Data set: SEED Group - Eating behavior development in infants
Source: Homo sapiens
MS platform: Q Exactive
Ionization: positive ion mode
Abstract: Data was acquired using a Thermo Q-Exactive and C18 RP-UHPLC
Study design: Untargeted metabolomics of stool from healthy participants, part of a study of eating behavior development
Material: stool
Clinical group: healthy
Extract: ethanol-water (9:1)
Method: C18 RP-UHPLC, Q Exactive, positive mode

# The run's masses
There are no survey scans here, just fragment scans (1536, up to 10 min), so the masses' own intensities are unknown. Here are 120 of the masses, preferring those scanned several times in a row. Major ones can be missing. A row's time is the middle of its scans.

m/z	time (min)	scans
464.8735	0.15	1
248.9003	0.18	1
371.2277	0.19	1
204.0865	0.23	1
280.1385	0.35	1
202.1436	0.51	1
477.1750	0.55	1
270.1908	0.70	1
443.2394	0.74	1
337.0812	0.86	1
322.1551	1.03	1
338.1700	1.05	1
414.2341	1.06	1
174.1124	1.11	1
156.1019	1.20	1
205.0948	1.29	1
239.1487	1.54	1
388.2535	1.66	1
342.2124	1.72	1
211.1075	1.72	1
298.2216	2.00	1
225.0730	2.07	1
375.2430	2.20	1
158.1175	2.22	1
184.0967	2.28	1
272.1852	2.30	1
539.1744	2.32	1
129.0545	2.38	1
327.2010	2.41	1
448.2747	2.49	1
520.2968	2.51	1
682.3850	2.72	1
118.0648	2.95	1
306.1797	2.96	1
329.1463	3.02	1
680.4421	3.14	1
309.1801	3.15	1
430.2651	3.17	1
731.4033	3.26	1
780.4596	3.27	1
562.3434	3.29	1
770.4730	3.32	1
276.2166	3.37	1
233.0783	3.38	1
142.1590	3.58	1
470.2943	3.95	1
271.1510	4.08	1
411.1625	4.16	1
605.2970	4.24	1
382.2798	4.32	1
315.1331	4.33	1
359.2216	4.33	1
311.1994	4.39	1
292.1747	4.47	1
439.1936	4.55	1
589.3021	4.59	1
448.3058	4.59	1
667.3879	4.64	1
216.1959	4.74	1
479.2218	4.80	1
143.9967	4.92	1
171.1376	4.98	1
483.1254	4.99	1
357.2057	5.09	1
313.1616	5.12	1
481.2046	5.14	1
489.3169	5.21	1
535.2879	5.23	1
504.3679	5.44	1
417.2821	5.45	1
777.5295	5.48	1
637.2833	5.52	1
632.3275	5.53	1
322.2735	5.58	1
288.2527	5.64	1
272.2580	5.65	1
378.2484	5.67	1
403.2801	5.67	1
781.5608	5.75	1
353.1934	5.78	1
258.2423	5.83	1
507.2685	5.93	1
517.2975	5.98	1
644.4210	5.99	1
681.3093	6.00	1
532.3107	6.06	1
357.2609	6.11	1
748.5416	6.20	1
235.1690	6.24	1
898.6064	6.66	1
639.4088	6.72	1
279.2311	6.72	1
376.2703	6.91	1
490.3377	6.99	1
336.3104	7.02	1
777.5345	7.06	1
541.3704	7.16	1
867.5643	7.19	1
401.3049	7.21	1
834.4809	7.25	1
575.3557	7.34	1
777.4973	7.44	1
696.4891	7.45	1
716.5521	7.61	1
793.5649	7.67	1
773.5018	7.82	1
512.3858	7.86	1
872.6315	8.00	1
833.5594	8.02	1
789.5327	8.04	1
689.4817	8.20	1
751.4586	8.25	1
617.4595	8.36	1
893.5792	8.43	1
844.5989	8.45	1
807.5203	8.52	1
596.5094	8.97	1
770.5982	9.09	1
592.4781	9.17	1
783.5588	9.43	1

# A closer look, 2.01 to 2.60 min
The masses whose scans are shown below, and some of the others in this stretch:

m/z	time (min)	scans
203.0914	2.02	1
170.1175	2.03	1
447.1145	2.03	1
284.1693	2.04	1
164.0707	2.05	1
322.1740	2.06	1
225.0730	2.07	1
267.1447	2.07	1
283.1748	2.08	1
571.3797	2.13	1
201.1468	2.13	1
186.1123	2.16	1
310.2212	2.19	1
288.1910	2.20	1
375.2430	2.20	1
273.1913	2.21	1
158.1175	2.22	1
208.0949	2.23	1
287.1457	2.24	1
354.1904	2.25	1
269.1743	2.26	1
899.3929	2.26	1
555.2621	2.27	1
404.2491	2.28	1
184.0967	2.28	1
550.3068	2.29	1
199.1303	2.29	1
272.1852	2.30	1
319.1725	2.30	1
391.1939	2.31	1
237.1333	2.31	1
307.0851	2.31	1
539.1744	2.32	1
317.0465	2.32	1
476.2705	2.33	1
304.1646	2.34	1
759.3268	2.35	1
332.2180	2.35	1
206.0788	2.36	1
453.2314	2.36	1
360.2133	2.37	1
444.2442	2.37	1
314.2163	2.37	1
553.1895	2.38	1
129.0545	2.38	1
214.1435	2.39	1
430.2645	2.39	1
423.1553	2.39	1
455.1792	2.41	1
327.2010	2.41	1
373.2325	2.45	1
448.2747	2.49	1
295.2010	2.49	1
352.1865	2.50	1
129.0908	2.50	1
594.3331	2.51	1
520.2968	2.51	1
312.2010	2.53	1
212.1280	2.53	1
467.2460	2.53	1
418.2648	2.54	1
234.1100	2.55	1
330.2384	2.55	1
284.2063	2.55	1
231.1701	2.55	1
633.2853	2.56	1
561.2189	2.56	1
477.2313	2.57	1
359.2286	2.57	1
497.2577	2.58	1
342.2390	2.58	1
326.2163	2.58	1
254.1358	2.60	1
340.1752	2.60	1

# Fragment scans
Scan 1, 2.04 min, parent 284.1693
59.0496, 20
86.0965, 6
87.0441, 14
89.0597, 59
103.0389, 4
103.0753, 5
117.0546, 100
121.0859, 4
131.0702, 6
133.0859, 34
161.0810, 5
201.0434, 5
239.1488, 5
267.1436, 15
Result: Likely formula C11H22O7 ([M+NH4]+, ion C11H26NO7+). (p = 0.97).
Peaks:
59.0496: C3H7O+
87.0441: C4H7O2+
89.0597: C4H9O2+
103.0389: C4H7O3+
103.0753: C5H11O2+
117.0546: C5H9O3+
121.0859: C5H13O3+
131.0702: C6H11O3+
239.1488: C10H23O6+ loss of CH3NO
267.1436: C11H23O7+ loss of NH3
Chance of each structure for C11H22O7 [M+NH4]+:
O=COCCOCCOCCOCCOCCO (in silico) (13%)
COC(=O)COCCOCCOCCOCCO (6%)
other (81%)

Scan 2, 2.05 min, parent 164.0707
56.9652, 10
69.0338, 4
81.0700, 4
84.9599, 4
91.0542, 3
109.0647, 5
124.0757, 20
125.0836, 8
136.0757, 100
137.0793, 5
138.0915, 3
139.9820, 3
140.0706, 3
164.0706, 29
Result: Ion formula C9H10NO2+; adduct and structure open. (p = 0.99).
Peaks:
109.0647: C7H9O+ loss of C2HNO
136.0757: C8H10NO+ loss of CO
164.0706: C9H10NO2+ (precursor)

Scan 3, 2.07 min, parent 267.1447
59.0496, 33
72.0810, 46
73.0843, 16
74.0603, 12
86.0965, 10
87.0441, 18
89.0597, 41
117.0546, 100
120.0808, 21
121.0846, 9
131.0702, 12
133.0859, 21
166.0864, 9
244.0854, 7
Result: Small ions: 120.0808 C8H10N+, 117.0546 C5H9O3+, 89.0597 C4H9O2+, 87.0441 C4H7O2+, 86.0965 C5H12N+, 74.0603 C3H8NO+, 72.0810 C4H10N+, 59.0496 C3H7O+. Often a marker: 120.0808 (phenylalanine immonium), 89.0597 (polyethylene glycol unit); isomers are possible. Candidate ion formulas, none certain: C12H19N4O3+, score 0.40.

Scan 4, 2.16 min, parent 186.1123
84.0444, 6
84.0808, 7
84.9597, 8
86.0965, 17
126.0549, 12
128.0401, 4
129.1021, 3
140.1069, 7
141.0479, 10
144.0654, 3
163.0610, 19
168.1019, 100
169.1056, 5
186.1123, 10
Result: Likely formula C9H15NO3 ([M+H]+, ion C9H16NO3+). (p = 0.85).
Peaks:
84.0444: C4H6NO+
84.0808: C5H10N+
86.0965: C5H12N+
126.0549: C6H8NO2+ loss of C3H8O
140.1069: C8H14NO+ loss of CH2O2
168.1019: C9H14NO2+ loss of H2O
186.1123: C9H16NO3+ (precursor)

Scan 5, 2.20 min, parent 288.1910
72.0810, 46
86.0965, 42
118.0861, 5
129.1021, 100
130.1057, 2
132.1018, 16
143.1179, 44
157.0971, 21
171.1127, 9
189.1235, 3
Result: Likely formula C13H25N3O4 ([M+H]+, ion C13H26N3O4+). (p = 0.98). Class: Carboxylic acids and derivatives.
Peaks:
72.0810: C4H10N+
86.0965: C5H12N+
118.0861: C5H12NO2+
129.1021: C6H13N2O+
132.1018: C6H14NO2+
143.1179: C7H15N2O+
157.0971: C7H13N2O2+
171.1127: C8H15N2O2+
Chance of each structure for C13H25N3O4 [M+H]+:
Gly-Val-Leu, CC(C)CC(NC(=O)C(NC(=O)CN)C(C)C)C(=O)O (32%)
Gly-Val-Ile, CCC(C)C(NC(=O)C(NC(=O)CN)C(C)C)C(=O)O (7%)
other (61%)

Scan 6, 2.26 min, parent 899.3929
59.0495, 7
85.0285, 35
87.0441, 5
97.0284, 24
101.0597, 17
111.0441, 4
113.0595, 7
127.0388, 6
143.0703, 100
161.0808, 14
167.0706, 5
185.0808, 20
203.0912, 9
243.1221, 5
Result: Small ions: 87.0441 C4H7O2+, 85.0285 C4H5O2+, 59.0495 C3H7O+.

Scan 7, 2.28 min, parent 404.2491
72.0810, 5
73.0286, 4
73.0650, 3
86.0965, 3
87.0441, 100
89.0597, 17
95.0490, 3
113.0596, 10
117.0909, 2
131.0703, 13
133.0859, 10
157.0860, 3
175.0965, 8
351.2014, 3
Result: Ion formula C16H38NO10+; adduct and structure open. This ion alone may not settle the call. (p = 0.90).
Peaks:
72.0810: C4H10N+
73.0286: C3H5O2+
87.0441: C4H7O2+
89.0597: C4H9O2+
113.0596: C6H9O2+
131.0703: C6H11O3+
175.0965: C8H15O4+

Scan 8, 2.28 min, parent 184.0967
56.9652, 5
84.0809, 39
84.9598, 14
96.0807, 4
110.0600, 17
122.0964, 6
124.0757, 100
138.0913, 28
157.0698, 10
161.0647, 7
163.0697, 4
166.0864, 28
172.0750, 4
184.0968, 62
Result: Ion formula C9H14NO3+; adduct and structure open. (p = 1.00).
Peaks:
84.0809: C5H10N+
96.0807: C6H10N+ loss of C3H4O3
110.0600: C6H8NO+ loss of C3H6O2
122.0964: C8H12N+ loss of CH2O3
124.0757: C7H10NO+ loss of C2H4O2
138.0913: C8H12NO+ loss of CH2O2
166.0864: C9H12NO2+ loss of H2O
184.0968: C9H14NO3+ (precursor)

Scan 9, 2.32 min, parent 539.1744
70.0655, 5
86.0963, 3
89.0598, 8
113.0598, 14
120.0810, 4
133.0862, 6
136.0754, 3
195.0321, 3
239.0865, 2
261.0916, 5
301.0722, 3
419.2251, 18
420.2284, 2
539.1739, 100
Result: Small ions: 120.0810 C8H10N+, 113.0598 C6H9O2+, 89.0598 C4H9O2+, 86.0963 C5H12N+, 70.0655 C4H8N+. Often a marker: 120.0810 (phenylalanine immonium), 89.0598 (polyethylene glycol unit), 86.0963 (leucine or isoleucine immonium); isomers are possible.

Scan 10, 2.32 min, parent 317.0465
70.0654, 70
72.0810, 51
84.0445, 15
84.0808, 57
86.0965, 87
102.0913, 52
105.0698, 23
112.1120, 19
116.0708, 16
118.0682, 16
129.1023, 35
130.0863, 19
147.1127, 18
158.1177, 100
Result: Small ions: 116.0708 C5H10NO2+, 112.1120 C7H14N+, 105.0698 C8H9+, 86.0965 C5H12N+, 84.0808 C5H10N+, 84.0445 C4H6NO+, 72.0810 C4H10N+, 70.0654 C4H8N+. Often a marker: 86.0965 (leucine or isoleucine immonium), 84.0808 (lysine or pipecolate immonium), 70.0654 (proline immonium); isomers are possible.

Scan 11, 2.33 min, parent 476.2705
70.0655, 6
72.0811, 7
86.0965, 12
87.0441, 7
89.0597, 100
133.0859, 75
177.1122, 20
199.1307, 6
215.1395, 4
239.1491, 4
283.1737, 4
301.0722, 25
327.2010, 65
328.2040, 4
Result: Likely formula C19H38O12 ([M+NH4]+, ion C19H42NO12+). (p = 0.77).
Peaks:
87.0441: C4H7O2+
89.0597: C4H9O2+
177.1122: C8H17O4+
283.1737: C12H27O7+
327.2010: C14H31O8+
Chance of each structure for C19H38O12 [M+NH4]+:
OCCOCCOCCOCCOCCOCCOCCOC1OCC(O)C(O)C1O (in silico) (14%)
OCCOCCOCCOCCOCCOCCOCCOC1OC(CO)C(O)C1O (in silico) (3%)
other (83%)

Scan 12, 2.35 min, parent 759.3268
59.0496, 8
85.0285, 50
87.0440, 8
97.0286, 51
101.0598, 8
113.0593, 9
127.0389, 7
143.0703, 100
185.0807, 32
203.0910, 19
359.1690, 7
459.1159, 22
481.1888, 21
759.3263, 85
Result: Small ions: 143.0703 C7H11O3+, 101.0598 C5H9O2+, 97.0286 C5H5O2+, 87.0440 C4H7O2+, 85.0285 C4H5O2+, 59.0496 C3H7O+.

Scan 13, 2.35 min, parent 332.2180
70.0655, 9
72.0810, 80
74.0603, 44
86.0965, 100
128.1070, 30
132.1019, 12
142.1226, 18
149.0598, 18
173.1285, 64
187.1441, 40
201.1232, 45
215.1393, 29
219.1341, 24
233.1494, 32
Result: Likely formula C15H29N3O5 ([M+H]+, ion C15H30N3O5+). (p = 0.99). Class: Polypeptides.
Peaks:
70.0655: C4H8N+
72.0810: C4H10N+
74.0603: C3H8NO+
86.0965: C5H12N+
128.1070: C7H14NO+
132.1019: C6H14NO2+
142.1226: C8H16NO+
149.0598: C9H9O2+
173.1285: C8H17N2O2+
187.1441: C9H19N2O2+
201.1232: C9H17N2O3+
215.1393: C10H19N2O3+
219.1341: C9H19N2O4+
233.1494: C10H21N2O4+ loss of C5H9NO
Chance of each structure for C15H29N3O5 [M+H]+:
Leu-Thr-Val, CC(C)CC(N)C(=O)NC(C(=O)NC(C(=O)O)C(C)C)C(C)O (7%)
Val-Thr-Leu, CC(C)CC(NC(=O)C(NC(=O)C(N)C(C)C)C(C)O)C(=O)O (7%)
other (86%)

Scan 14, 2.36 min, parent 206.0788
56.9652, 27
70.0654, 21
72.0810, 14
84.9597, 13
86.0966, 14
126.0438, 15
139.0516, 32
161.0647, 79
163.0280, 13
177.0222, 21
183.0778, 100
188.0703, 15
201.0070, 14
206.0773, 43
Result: Ion formula C9H13NNaO3+; adduct and structure open. This ion alone may not settle the call.

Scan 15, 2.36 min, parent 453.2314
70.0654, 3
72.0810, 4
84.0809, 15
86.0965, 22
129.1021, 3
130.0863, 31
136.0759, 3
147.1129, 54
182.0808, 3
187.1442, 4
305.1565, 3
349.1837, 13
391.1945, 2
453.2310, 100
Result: Small ions: 147.1129 C6H15N2O2+, 136.0759 C8H10NO+, 130.0863 C6H12NO2+, 86.0965 C5H12N+, 84.0809 C5H10N+, 72.0810 C4H10N+, 70.0654 C4H8N+. Often a marker: 86.0965 (leucine or isoleucine immonium), 84.0809 (lysine or pipecolate immonium); isomers are possible.

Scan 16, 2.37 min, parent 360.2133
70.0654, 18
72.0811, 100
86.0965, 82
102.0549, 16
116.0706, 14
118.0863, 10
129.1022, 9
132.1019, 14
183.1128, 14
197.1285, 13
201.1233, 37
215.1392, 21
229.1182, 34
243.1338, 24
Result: Likely formula C16H29N3O6 ([M+H]+, ion C16H30N3O6+). A better scan would help confirm this. (p = 0.78).
Peaks:
70.0654: C4H8N+
72.0811: C4H10N+
86.0965: C5H12N+
102.0549: C4H8NO2+
116.0706: C5H10NO2+
118.0863: C5H12NO2+
129.1022: C6H13N2O+
132.1019: C6H14NO2+
183.1128: C9H15N2O2+
197.1285: C10H17N2O2+
201.1233: C9H17N2O3+
215.1392: C10H19N2O3+
229.1182: C10H17N2O4+
243.1338: C11H19N2O4+
Chance of each structure for C16H29N3O6 [M+H]+:
Glu-Ile-Val, CCC(C)C(NC(=O)C(N)CCC(=O)O)C(=O)NC(C(=O)O)C(C)C (25%)
Glu-Leu-Val, CC(C)CC(NC(=O)C(N)CCC(=O)O)C(=O)NC(C(=O)O)C(C)C (6%)
other (69%)

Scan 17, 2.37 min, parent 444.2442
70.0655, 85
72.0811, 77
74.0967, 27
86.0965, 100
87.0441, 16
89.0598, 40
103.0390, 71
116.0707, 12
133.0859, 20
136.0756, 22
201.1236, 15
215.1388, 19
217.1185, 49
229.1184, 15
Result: Best ion formula, uncertain: C18H38NO11+. (p = 0.83). Class: Carboxylic acids and derivatives.
Peaks:
87.0441: C4H7O2+
89.0598: C4H9O2+
103.0390: C4H7O3+

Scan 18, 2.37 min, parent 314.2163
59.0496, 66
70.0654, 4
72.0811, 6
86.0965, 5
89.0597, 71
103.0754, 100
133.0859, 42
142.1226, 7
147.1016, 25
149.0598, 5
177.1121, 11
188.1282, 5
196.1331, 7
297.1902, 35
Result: Likely hexaethylene glycol monomethyl ether, COCCOCCOCCOCCOCCOCCO (C13H28O7, [M+NH4]+). (p = 0.78). Class: Organooxygen compounds.
Peaks:
59.0496: C3H7O+
89.0597: C4H9O2+
103.0754: C5H11O2+
147.1016: C7H15O3+
149.0598: C9H9O2+
196.1331: C11H18NO2+
297.1902: C13H29O7+ loss of NH3
Chance of each structure for C13H28O7 [M+NH4]+:
hexaethylene glycol monomethyl ether, COCCOCCOCCOCCOCCOCCO (78%)
other (22%)

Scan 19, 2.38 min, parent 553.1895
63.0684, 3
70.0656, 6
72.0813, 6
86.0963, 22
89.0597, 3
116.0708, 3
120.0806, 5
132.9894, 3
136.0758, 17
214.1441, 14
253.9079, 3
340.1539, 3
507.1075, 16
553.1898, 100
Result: Small ions: 136.0758 C8H10NO+, 120.0806 C8H10N+, 116.0708 C5H10NO2+, 89.0597 C4H9O2+, 86.0963 C5H12N+, 72.0813 C4H10N+, 70.0656 C4H8N+. Often a marker: 136.0758 (tyrosine immonium), 120.0806 (phenylalanine immonium), 86.0963 (leucine or isoleucine immonium); isomers are possible.

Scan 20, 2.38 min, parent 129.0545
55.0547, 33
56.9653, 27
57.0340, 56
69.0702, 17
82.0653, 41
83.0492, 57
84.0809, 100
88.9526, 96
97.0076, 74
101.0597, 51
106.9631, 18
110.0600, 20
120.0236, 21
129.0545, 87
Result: Neutral losses: CO to 101.0597, CH2O2 to 83.0492, C2H2O3 to 55.0547. Small ions: 83.0492 C5H7O+, 69.0702 C5H9+, 57.0340 C3H5O+, 55.0547 C4H7+.

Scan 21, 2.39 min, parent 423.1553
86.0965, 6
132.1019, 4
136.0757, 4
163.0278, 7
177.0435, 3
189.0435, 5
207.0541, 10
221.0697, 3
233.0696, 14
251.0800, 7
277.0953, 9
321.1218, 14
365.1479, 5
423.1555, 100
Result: Likely metal adduct ion. (p = 0.51)

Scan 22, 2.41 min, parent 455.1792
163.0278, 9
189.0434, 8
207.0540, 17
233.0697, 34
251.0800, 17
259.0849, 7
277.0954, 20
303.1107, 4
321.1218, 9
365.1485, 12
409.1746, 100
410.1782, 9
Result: Likely metal adduct ion. (p = 0.56)

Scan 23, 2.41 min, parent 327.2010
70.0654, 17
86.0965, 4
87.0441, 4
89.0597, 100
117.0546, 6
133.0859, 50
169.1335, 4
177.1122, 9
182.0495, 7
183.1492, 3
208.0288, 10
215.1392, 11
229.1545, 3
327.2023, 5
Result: Small ions: 117.0546 C5H9O3+, 89.0597 C4H9O2+, 70.0654 C4H8N+. Often a marker: 89.0597 (polyethylene glycol unit), 70.0654 (proline immonium); isomers are possible.

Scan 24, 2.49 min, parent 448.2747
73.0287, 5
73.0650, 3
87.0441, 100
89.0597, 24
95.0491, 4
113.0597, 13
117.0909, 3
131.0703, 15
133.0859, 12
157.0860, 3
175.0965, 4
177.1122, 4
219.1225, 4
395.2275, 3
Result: Best ion formula, uncertain: C18H42NO11+. (p = 0.66).
Peaks:
73.0287: C3H5O2+
87.0441: C4H7O2+
89.0597: C4H9O2+
113.0597: C6H9O2+
131.0703: C6H11O3+
175.0965: C8H15O4+
219.1225: C10H19O5+

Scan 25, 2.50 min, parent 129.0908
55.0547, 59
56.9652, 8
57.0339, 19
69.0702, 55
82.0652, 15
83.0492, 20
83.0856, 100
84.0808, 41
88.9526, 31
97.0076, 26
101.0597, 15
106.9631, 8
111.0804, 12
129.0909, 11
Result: Neutral losses: C2H4 to 101.0597, CH2O2 to 83.0856, C2H6O to 83.0492, C2H4O2 to 69.0702. Small ions: 84.0808 C5H10N+, 83.0856 C6H11+, 83.0492 C5H7O+, 82.0652 C5H8N+, 69.0702 C5H9+, 57.0339 C3H5O+, 55.0547 C4H7+. Often a marker: 84.0808 (lysine or pipecolate immonium); isomers are possible.

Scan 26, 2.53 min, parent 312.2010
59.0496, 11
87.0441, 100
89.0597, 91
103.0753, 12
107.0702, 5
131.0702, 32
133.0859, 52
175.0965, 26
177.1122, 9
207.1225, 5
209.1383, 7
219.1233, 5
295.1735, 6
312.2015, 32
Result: Likely formula C13H26O7 ([M+NH4]+, ion C13H30NO7+). (p = 0.80).
Peaks:
59.0496: C3H7O+
87.0441: C4H7O2+
89.0597: C4H9O2+
103.0753: C5H11O2+
107.0702: C4H11O3+
131.0702: C6H11O3+
177.1122: C8H17O4+
207.1225: C9H19O5+
209.1383: C9H21O5+
219.1233: C10H19O5+
295.1735: C13H27O7+ loss of NH3
312.2015: C13H30NO7+ (precursor)
Chance of each structure for C13H26O7 [M+NH4]+:
COCCOCCOCCOCCOCCC(=O)OC (29%)
OCCOCCOCCOCCOCCOCC1CO1 (4%)
COCCOCCOCCOCCOCCOCC=O (4%)
other (63%)

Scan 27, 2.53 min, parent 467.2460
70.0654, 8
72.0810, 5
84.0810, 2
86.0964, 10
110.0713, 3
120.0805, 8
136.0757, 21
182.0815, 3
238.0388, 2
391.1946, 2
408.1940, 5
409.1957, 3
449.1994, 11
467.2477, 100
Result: Small ions: 120.0805 C8H10N+, 86.0964 C5H12N+, 84.0810 C5H10N+, 72.0810 C4H10N+, 70.0654 C4H8N+. Often a marker: 120.0805 (phenylalanine immonium), 86.0964 (leucine or isoleucine immonium), 70.0654 (proline immonium); isomers are possible.

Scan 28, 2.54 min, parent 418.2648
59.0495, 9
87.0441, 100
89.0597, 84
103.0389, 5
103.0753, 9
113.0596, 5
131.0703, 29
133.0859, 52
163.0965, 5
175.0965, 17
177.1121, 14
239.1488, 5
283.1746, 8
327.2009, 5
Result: Likely formula C17H36O10 ([M+NH4]+, ion C17H40NO10+). (p = 0.81).
Peaks:
59.0495: C3H7O+
87.0441: C4H7O2+
89.0597: C4H9O2+
103.0389: C4H7O3+
103.0753: C5H11O2+
113.0596: C6H9O2+
131.0703: C6H11O3+
163.0965: C7H15O4+
175.0965: C8H15O4+
177.1121: C8H17O4+
239.1488: C10H23O6+
283.1746: C12H27O7+
327.2009: C14H31O8+ loss of C3H9NO2

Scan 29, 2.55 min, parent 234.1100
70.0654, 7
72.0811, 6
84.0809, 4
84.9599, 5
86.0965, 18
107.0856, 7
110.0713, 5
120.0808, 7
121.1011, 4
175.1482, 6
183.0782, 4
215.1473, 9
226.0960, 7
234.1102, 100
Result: Best ion formula, uncertain: C11H17NNaO3+. This ion alone may not settle the call. (p = 0.67).
Peaks:
70.0654: C4H8N+
72.0811: C4H10N+
84.0809: C5H10N+
86.0965: C5H12N+
107.0856: C8H11+
120.0808: C8H10N+
121.1011: C9H13+
234.1102: C11H17NNaO3+ (precursor)

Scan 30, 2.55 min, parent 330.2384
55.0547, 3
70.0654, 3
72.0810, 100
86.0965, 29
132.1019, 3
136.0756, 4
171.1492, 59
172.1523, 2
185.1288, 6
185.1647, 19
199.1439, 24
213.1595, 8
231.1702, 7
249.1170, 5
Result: Likely formula C16H31N3O4 ([M+H]+, ion C16H32N3O4+). (p = 0.98).
Peaks:
72.0810: C4H10N+
86.0965: C5H12N+
136.0756: C8H10NO+
171.1492: C9H19N2O+
185.1288: C9H17N2O2+
185.1647: C10H21N2O+
199.1439: C10H19N2O2+
213.1595: C11H21N2O2+
231.1702: C11H23N2O3+ loss of C5H9NO
Chance of each structure for C16H31N3O4 [M+H]+:
Val-Val-Leu, CC(C)CC(NC(=O)C(NC(=O)C(N)C(C)C)C(C)C)C(=O)O (29%)
Val-Val-Ile, CCC(C)C(NC(=O)C(NC(=O)C(N)C(C)C)C(C)C)C(=O)O (18%)
other (53%)

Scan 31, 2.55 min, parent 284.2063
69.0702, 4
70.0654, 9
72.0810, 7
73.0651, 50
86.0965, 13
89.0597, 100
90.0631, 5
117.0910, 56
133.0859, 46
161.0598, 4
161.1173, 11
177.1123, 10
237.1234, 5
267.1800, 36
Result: [M+NH4]+ of C12H26O6; best candidate, uncertain: 3,6,9,12,15-Pentaoxaheptadecan-1-ol, CCOCCOCCOCCOCCOCCO. (p = 0.61). Class: Organooxygen compounds.
Peaks:
69.0702: C5H9+
73.0651: C4H9O+
89.0597: C4H9O2+
117.0910: C6H13O2+
267.1800: C12H27O6+ loss of NH3
Chance of each structure for C12H26O6 [M+NH4]+:
3,6,9,12,15-Pentaoxaheptadecan-1-ol, CCOCCOCCOCCOCCOCCO (61%)
other (39%)

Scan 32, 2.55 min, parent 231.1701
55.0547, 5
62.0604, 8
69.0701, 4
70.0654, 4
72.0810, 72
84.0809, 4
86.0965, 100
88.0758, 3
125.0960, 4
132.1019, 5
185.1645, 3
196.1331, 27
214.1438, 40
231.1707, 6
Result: Likely formula C11H22N2O3 ([M+H]+, ion C11H23N2O3+). (p = 0.98). Class: Carboxylic acids and derivatives.
Peaks:
55.0547: C4H7+
62.0604: C2H8NO+
72.0810: C4H10N+
86.0965: C5H12N+
125.0960: C8H13O+
132.1019: C6H14NO2+ loss of C5H9NO
196.1331: C11H18NO2+ loss of H2O + NH3
214.1438: C11H20NO3+ loss of NH3
231.1707: C11H23N2O3+ (precursor)
Chance of each structure for C11H22N2O3 [M+H]+:
Valylleucine, CC(C)CC(NC(=O)C(N)C(C)C)C(=O)O (17%)
ValylIsoleucine, CCC(C)C(NC(=O)C(N)C(C)C)C(=O)O (11%)
other (72%)

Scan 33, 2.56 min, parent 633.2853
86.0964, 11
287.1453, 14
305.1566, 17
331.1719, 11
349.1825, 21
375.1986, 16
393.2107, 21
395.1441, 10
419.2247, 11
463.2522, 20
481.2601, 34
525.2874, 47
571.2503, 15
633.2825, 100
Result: Best ion formula, uncertain: C27H42N6NaO10+. This ion alone may not settle the call. (p = 0.74).
Peaks:
86.0964: C5H12N+
633.2825: C27H42N6NaO10+ (precursor)

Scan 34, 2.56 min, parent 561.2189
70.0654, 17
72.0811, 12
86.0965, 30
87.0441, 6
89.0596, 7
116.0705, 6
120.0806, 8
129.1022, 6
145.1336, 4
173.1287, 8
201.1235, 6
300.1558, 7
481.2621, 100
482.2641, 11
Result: Neutral losses: SO3 to 481.2621. Small ions: 120.0806 C8H10N+, 116.0705 C5H10NO2+, 89.0596 C4H9O2+, 87.0441 C4H7O2+, 86.0965 C5H12N+, 72.0811 C4H10N+, 70.0654 C4H8N+. Often a marker: 86.0965 (leucine or isoleucine immonium), 70.0654 (proline immonium); isomers are possible.

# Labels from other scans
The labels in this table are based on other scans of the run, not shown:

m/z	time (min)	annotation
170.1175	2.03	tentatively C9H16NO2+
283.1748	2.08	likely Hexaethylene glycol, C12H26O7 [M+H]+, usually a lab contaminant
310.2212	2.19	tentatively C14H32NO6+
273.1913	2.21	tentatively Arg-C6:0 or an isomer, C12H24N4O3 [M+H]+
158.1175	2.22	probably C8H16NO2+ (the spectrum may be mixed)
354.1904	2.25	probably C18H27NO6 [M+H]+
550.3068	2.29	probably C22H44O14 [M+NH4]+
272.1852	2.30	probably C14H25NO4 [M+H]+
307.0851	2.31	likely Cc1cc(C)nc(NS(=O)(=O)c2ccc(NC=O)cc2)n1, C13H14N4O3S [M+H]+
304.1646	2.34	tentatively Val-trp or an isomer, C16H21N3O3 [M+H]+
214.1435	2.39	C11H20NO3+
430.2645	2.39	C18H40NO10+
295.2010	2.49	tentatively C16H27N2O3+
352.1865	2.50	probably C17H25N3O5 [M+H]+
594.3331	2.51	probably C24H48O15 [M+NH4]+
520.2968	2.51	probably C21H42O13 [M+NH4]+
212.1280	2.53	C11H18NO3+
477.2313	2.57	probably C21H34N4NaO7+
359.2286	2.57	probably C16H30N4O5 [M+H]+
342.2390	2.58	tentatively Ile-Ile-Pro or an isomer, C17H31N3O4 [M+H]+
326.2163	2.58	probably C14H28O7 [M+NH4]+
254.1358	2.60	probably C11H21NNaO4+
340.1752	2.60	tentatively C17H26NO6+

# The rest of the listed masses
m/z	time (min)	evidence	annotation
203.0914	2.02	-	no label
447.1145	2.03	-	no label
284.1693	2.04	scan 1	probably C11H22O7 [M+NH4]+
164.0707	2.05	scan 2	C9H10NO2+
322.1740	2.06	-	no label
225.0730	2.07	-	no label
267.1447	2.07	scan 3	no label
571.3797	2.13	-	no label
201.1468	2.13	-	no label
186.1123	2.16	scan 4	probably C9H15NO3 [M+H]+
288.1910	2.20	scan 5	probably C13H25N3O4 [M+H]+
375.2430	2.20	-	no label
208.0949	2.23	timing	probably [M+Na]+ of the molecule that gives 186.1123 (C9H15NO3)
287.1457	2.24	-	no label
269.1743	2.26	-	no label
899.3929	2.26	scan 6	no label
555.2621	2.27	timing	probably [M+Na]+ of the molecule that gives 550.3068 (C22H44O14)
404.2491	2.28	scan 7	probably C16H38NO10+
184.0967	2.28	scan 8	C9H14NO3+
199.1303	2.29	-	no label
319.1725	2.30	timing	probably [M+Na]+ of the molecule that gives 314.2163 (likely hexaethylene glycol monomethyl ether), usually a lab contaminant
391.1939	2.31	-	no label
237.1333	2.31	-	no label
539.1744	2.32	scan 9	no label
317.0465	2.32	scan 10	no label
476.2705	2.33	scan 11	probably C19H38O12 [M+NH4]+
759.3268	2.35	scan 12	no label
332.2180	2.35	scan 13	probably C15H29N3O5 [M+H]+
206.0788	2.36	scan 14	probably C9H13NNaO3+
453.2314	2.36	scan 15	no label
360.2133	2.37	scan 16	probably C16H29N3O6 [M+H]+
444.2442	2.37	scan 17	tentatively C18H38NO11+
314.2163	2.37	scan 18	likely hexaethylene glycol monomethyl ether, C13H28O7 [M+NH4]+, usually a lab contaminant
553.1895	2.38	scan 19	no label
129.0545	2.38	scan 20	no label
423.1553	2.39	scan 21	probably a metal adduct ion
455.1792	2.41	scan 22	probably a metal adduct ion
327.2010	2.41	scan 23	no label
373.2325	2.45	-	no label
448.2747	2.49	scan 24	tentatively C18H42NO11+
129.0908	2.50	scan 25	no label
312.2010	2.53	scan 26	probably C13H26O7 [M+NH4]+
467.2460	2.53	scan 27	no label
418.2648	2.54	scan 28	probably C17H36O10 [M+NH4]+
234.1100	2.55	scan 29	tentatively C11H17NNaO3+
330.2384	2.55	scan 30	probably C16H31N3O4 [M+H]+
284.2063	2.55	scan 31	tentatively 3,6,9,12,15-Pentaoxaheptadecan-1-ol, C12H26O6 [M+NH4]+, usually a lab contaminant
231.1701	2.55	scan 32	probably C11H22N2O3 [M+H]+
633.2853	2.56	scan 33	tentatively C27H42N6NaO10+
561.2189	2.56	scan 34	no label
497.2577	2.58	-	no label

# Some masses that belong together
- At 2.16 min, 2 masses probably come from one molecule, C9H15NO3: 186.1123 [M+H]+ and 208.0949 [M+Na]+.
- At 2.29 min, 2 masses probably come from one molecule, C22H44O14: 550.3068 [M+NH4]+ and 555.2621 [M+Na]+.
- At 2.37 min, 2 masses probably come from one molecule, likely hexaethylene glycol monomethyl ether (C13H28O7), usually a lab contaminant: 314.2163 [M+NH4]+ and 319.1725 [M+Na]+.